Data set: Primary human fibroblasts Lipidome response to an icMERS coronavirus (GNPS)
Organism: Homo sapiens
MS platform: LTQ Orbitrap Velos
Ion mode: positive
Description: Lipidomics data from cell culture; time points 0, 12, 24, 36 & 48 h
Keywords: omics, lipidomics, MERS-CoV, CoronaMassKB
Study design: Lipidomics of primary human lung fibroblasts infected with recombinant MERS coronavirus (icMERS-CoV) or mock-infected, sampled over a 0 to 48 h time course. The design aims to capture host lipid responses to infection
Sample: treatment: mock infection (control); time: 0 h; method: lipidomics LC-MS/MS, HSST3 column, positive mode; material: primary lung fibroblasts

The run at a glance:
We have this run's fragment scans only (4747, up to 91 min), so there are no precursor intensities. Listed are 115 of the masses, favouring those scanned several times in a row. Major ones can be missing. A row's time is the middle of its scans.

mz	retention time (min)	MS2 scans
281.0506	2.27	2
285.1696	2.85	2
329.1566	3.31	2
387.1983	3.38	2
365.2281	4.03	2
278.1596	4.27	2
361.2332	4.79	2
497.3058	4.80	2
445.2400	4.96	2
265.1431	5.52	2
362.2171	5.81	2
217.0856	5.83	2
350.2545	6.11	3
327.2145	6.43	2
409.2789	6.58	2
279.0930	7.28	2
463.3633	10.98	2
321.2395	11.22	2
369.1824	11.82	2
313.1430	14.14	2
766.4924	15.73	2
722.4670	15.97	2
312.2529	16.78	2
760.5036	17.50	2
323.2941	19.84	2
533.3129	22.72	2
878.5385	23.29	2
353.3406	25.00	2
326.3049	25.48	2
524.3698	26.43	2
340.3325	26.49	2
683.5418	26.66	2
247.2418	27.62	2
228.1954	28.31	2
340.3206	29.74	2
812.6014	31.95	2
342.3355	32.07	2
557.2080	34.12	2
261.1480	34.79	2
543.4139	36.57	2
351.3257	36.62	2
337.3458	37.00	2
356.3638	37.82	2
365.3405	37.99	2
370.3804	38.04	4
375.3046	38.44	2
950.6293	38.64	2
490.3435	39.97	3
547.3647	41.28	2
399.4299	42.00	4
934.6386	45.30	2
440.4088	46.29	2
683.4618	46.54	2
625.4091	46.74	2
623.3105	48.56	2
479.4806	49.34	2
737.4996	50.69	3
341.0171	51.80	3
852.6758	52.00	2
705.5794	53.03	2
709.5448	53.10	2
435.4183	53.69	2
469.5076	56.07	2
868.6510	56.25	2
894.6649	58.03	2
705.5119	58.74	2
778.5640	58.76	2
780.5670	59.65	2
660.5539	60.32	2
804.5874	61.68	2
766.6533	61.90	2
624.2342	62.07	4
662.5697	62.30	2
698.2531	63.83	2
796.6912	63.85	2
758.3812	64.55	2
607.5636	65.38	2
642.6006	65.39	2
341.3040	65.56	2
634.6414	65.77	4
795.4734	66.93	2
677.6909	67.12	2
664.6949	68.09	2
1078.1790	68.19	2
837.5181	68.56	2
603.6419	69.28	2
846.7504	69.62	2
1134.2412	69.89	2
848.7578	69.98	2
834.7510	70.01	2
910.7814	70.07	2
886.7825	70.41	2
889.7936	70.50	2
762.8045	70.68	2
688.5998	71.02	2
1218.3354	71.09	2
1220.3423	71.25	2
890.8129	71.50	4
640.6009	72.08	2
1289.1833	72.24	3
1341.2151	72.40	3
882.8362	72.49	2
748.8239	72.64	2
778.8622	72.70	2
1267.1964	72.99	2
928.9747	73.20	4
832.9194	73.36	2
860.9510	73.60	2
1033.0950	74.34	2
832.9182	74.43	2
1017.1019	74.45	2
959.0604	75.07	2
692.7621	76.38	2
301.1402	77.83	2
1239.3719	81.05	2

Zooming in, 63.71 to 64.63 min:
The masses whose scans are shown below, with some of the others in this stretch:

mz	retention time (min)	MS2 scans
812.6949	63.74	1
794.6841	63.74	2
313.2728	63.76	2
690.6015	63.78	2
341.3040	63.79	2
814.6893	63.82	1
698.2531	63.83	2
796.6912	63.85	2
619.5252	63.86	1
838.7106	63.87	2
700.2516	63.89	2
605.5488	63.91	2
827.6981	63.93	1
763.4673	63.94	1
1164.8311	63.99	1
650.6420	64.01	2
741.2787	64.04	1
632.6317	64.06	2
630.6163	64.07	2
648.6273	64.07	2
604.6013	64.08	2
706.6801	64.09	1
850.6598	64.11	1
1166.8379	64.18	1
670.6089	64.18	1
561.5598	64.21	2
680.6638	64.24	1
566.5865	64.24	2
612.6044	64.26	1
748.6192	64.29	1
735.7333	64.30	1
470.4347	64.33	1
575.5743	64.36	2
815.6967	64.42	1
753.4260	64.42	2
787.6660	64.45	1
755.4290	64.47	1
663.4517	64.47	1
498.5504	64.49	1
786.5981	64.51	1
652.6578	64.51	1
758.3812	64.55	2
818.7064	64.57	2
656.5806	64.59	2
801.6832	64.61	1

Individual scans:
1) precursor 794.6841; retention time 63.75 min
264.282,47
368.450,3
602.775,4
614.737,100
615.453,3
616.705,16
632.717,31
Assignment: Composition C48H92NO7+; not identified further. A better scan would help confirm this. Some main peaks are unassigned, so the spectrum may be mixed.

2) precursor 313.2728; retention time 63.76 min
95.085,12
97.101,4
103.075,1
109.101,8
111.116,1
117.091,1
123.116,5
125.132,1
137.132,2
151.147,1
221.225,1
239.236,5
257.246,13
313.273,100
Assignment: Composition C19H37O3+; not identified further. Class: Glycerolipids.
Peak assignments:
  95.085 C7H11+
  97.101 C7H13+
  103.075 C5H11O2+
  109.101 C8H13+
  111.116 C8H15+
  117.091 C6H13O2+ (C13H24O lost)
  123.116 C9H15+ (C10H22O3 lost)
  125.132 C9H17+ (C10H20O3 lost)
  137.132 C10H17+ (C9H20O3 lost)
  151.147 C11H19+ (C8H18O3 lost)
  221.225 C16H29+ (C3H8O3 lost)
  239.236 C16H31O+ (C3H6O2 lost)
  257.246 C16H33O2+ (C3H4O lost)
  313.273 C19H37O3+ (precursor)

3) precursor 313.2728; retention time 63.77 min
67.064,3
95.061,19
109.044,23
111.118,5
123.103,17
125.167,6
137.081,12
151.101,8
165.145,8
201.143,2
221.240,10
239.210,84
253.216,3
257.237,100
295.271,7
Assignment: Tentative composition C19H37O3+. A better scan would help confirm this.

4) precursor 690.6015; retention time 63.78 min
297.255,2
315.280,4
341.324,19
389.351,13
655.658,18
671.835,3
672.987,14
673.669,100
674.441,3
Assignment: Reads as inorganic or metal-containing ion.

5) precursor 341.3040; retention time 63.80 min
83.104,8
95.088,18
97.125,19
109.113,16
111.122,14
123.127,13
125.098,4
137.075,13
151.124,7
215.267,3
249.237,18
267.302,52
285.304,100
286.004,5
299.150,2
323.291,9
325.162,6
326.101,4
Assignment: Tentative composition C21H41O3+.

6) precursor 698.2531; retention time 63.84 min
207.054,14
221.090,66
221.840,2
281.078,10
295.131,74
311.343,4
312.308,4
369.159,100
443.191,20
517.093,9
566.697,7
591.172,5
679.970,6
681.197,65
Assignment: Reads as siloxane background ion. A better scan would help confirm this.

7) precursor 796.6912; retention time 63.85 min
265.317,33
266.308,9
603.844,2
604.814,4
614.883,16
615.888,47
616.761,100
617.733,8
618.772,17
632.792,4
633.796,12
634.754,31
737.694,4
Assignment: Tentative composition C48H92NO7+. What was isolated is the M+2 isotope of that ion.

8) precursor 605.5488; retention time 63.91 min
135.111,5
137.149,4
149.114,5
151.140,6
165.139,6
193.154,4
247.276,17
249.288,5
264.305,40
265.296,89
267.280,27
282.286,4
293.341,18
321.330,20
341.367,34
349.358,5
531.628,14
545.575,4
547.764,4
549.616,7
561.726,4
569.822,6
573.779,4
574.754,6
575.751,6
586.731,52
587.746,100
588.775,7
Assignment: Composition C39H73O4+; not identified further. A better scan would help confirm this.

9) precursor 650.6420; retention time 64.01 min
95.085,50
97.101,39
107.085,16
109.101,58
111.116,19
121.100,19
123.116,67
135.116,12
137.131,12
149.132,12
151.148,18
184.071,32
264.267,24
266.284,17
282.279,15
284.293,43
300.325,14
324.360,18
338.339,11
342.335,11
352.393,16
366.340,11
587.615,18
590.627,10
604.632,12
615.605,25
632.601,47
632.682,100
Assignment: Mass differences fit H2O + NH3 to 615.605. Small ions: 151.148 C11H19+, 149.132 C11H17+, 135.116 C10H15+, 123.116 C9H15+, 121.100 C9H13+, 111.116 C8H15+, 109.101 C8H13+, 107.085 C8H11+, 97.101 C7H13+, 95.085 C7H11+. No confident formula. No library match.

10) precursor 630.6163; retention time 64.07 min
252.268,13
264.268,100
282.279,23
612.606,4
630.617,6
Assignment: Composition C42H80NO2+; not identified further.
Peak assignments:
  252.268 C17H34N+
  264.268 C18H34N+
  282.279 C18H36NO+
  630.617 C42H80NO2+ (precursor)

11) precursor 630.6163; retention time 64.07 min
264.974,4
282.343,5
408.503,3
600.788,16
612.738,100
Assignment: Composition C42H80NO2+; not identified further. A better scan would help confirm this. Some main peaks are unassigned, so the spectrum may be mixed.

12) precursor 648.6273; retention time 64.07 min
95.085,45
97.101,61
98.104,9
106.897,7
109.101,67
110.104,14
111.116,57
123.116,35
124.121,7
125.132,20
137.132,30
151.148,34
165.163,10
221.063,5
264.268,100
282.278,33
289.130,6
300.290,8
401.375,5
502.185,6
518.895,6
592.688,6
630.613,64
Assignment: Fragments are those of a ceramide. Mass fits Cer 18:1;O2/24:1, C42H81NO3, as [M+H]+.
Peak assignments:
  95.085 C7H11+
  97.101 C7H13+
  109.101 C8H13+
  111.116 C8H15+
  123.116 C9H15+
  125.132 C9H17+
  137.132 C10H17+
  151.148 C11H19+
  165.163 C12H21+
  264.268 C18H34N+
  282.278 C18H36NO+
  300.290 C18H38NO2+
  630.613 C42H80NO2+ (H2O lost)

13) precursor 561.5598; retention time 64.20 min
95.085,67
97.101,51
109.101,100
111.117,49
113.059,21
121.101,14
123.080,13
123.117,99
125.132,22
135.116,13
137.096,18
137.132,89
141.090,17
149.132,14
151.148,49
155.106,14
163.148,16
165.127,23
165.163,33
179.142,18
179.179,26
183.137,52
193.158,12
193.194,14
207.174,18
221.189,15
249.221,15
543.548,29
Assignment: Tentative composition C38H73O2+.
Peak assignments:
  95.085 C7H11+
  97.101 C7H13+
  109.101 C8H13+
  111.117 C8H15+
  113.059 C6H9O2+
  121.101 C9H13+
  123.080 C8H11O+
  123.117 C9H15+
  125.132 C9H17+
  135.116 C10H15+
  137.096 C9H13O+
  137.132 C10H17+
  141.090 C8H13O2+
  149.132 C11H17+
  151.148 C11H19+
  155.106 C9H15O2+
  163.148 C12H19+
  165.127 C11H17O+
  165.163 C12H21+
  179.142 C12H19O+
  179.179 C13H23+
  183.137 C11H19O2+
  193.158 C13H21O+
  193.194 C14H25+
  207.174 C14H23O+
  221.189 C15H25O+
  249.221 C17H29O+
  543.548 C38H71O+ (H2O lost)

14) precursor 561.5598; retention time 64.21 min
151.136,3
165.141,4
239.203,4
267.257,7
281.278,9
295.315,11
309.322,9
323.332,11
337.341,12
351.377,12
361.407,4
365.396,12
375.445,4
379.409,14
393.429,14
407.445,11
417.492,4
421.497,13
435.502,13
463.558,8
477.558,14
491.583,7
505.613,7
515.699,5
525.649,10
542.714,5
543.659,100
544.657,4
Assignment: Tentative composition C38H73O2+. A better scan would help confirm this. Some main peaks are unassigned, so the spectrum may be mixed.

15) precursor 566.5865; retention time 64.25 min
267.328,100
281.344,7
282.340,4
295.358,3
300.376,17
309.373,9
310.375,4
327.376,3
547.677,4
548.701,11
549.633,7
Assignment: Composition C37H76NO2+; not identified further. A better scan would help confirm this. Some main peaks are unassigned, so the spectrum may be mixed.

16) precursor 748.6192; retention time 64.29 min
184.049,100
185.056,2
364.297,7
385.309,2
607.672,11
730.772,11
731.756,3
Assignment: Tentative composition C42H87NO7P+.

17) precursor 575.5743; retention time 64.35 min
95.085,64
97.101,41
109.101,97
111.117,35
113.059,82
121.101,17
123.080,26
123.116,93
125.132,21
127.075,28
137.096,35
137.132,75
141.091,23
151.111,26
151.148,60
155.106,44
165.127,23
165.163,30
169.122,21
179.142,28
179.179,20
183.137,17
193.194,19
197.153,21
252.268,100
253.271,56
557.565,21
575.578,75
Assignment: Tentative composition C39H75O2+.
Peak assignments:
  95.085 C7H11+
  97.101 C7H13+
  109.101 C8H13+
  111.117 C8H15+
  113.059 C6H9O2+
  121.101 C9H13+
  123.080 C8H11O+
  123.116 C9H15+
  125.132 C9H17+
  127.075 C7H11O2+
  137.096 C9H13O+
  137.132 C10H17+
  141.091 C8H13O2+
  151.111 C10H15O+
  151.148 C11H19+
  155.106 C9H15O2+
  165.127 C11H17O+
  165.163 C12H21+
  169.122 C10H17O2+
  179.142 C12H19O+
  179.179 C13H23+
  183.137 C11H19O2+
  193.194 C14H25+
  197.153 C12H21O2+
  557.565 C39H73O+ (H2O lost)
  575.578 C39H75O2+ (precursor)

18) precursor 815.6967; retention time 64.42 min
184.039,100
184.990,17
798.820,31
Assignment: Composition C47H96N2O6P+; not identified further.

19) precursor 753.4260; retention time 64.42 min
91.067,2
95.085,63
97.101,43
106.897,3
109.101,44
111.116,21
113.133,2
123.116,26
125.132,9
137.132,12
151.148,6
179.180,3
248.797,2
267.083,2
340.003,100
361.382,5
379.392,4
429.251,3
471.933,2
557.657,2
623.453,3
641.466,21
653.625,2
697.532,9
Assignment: Small ions: 151.148 C11H19+, 137.132 C10H17+, 125.132 C9H17+, 123.116 C9H15+, 111.116 C8H15+, 109.101 C8H13+, 97.101 C7H13+, 95.085 C7H11+. No confident formula. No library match.

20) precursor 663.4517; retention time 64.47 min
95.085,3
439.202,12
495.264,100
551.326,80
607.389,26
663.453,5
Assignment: Likely Tris(2,4-di-tert-butylphenyl)phosphate, CC(C)(C)c1ccc(OP(=O)(Oc2ccc(C(C)(C)C)cc2C(C)(C)C)Oc2ccc(C(C)(C)C)cc2C(C)(C)C)c(C(C)(C)C)c1 or a close isomer (C42H63O4P, [M+H]+). Class: Organic phosphoric acids and derivatives.
Possible structures for C42H63O4P [M+H]+ (probability):
  Tris(2,4-di-tert-butylphenyl)phosphate, CC(C)(C)c1ccc(OP(=O)(Oc2ccc(C(C)(C)C)cc2C(C)(C)C)Oc2ccc(C(C)(C)C)cc2C(C)(C)C)c(C(C)(C)C)c1 40%
  tris(3,5-ditert-butylphenyl) phosphate, CC(C)(C)c1cc(OP(=O)(Oc2cc(C(C)(C)C)cc(C(C)(C)C)c2)Oc2cc(C(C)(C)C)cc(C(C)(C)C)c2)cc(C(C)(C)C)c1 4%
  something else 56%
Peak assignments:
  439.202 C26H32O4P+
  495.264 C30H40O4P+ (C12H24 lost)
  551.326 C34H48O4P+ (C8H16 lost)
  607.389 C38H56O4P+ (C4H8 lost)
  663.453 C42H64O4P+ (precursor)

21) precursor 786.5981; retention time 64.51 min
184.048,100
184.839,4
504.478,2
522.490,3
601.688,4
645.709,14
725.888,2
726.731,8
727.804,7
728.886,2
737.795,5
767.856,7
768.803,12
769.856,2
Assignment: Tentative composition C44H85NO8P+. Class: Glycerophospholipids.

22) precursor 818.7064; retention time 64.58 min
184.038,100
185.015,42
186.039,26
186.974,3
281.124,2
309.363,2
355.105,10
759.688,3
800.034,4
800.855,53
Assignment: Tentative composition C46H97N3O6P+. A better scan would help confirm this.

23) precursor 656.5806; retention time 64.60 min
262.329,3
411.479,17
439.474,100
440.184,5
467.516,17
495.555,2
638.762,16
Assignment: Tentative composition C39H78NO6+.
Peak assignments:
  467.516 C32H67O+ (C7H11NO5 lost)

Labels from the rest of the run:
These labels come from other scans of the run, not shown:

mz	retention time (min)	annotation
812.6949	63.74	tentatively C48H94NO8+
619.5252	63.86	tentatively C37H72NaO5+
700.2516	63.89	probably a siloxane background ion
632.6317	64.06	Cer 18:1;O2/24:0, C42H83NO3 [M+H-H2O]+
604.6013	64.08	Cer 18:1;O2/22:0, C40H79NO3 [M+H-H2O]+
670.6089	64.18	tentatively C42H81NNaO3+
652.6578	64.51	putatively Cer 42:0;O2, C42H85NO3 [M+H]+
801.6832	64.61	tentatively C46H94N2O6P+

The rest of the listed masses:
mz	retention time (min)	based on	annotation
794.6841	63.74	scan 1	probably C48H92NO7+ (the spectrum may be mixed)
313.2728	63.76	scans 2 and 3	C19H37O3+
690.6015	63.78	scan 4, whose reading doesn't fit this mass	unassigned
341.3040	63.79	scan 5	tentatively C21H41O3+
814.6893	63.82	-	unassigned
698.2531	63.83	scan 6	probably a siloxane background ion
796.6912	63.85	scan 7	perhaps an isotope peak of C48H92NO7+
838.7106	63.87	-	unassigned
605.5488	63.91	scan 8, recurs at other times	probably C39H73O4+ (perhaps background, or a peak's tail)
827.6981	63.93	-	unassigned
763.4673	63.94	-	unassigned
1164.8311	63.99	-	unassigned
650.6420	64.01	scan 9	unassigned
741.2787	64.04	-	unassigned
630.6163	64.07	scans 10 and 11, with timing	probably [M+H-H2O]+ of the molecule that gives 648.6273 (Cer 18:1;O2/24:1)
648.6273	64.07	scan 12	Cer 18:1;O2/24:1, C42H81NO3 [M+H]+
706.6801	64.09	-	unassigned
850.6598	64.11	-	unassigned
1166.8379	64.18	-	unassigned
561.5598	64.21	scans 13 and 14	tentatively C38H73O2+
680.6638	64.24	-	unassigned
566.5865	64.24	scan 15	probably C37H76NO2+ (the spectrum may be mixed)
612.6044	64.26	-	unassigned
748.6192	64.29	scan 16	tentatively C42H87NO7P+
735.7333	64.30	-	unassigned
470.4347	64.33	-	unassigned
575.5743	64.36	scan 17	tentatively C39H75O2+
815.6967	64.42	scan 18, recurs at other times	probably C47H96N2O6P+ (perhaps background, or a peak's tail)
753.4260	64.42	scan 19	unassigned
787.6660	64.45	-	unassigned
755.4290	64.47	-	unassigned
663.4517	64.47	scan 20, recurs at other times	likely Tris(2,4-di-tert-butylphenyl)phosphate or an isomer, C42H63O4P [M+H]+, usually a lab contaminant (perhaps background, or a peak's tail)
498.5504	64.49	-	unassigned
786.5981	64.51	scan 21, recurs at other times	tentatively C44H85NO8P+ (perhaps background, or a peak's tail)
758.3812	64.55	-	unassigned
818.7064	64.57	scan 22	tentatively C46H97N3O6P+
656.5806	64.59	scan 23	tentatively C39H78NO6+

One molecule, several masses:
- At 64.07 min, 2 masses probably come from one molecule, Cer 18:1;O2/24:1 (C42H81NO3): 648.6273 [M+H]+ and 630.6163 [M+H-H2O]+.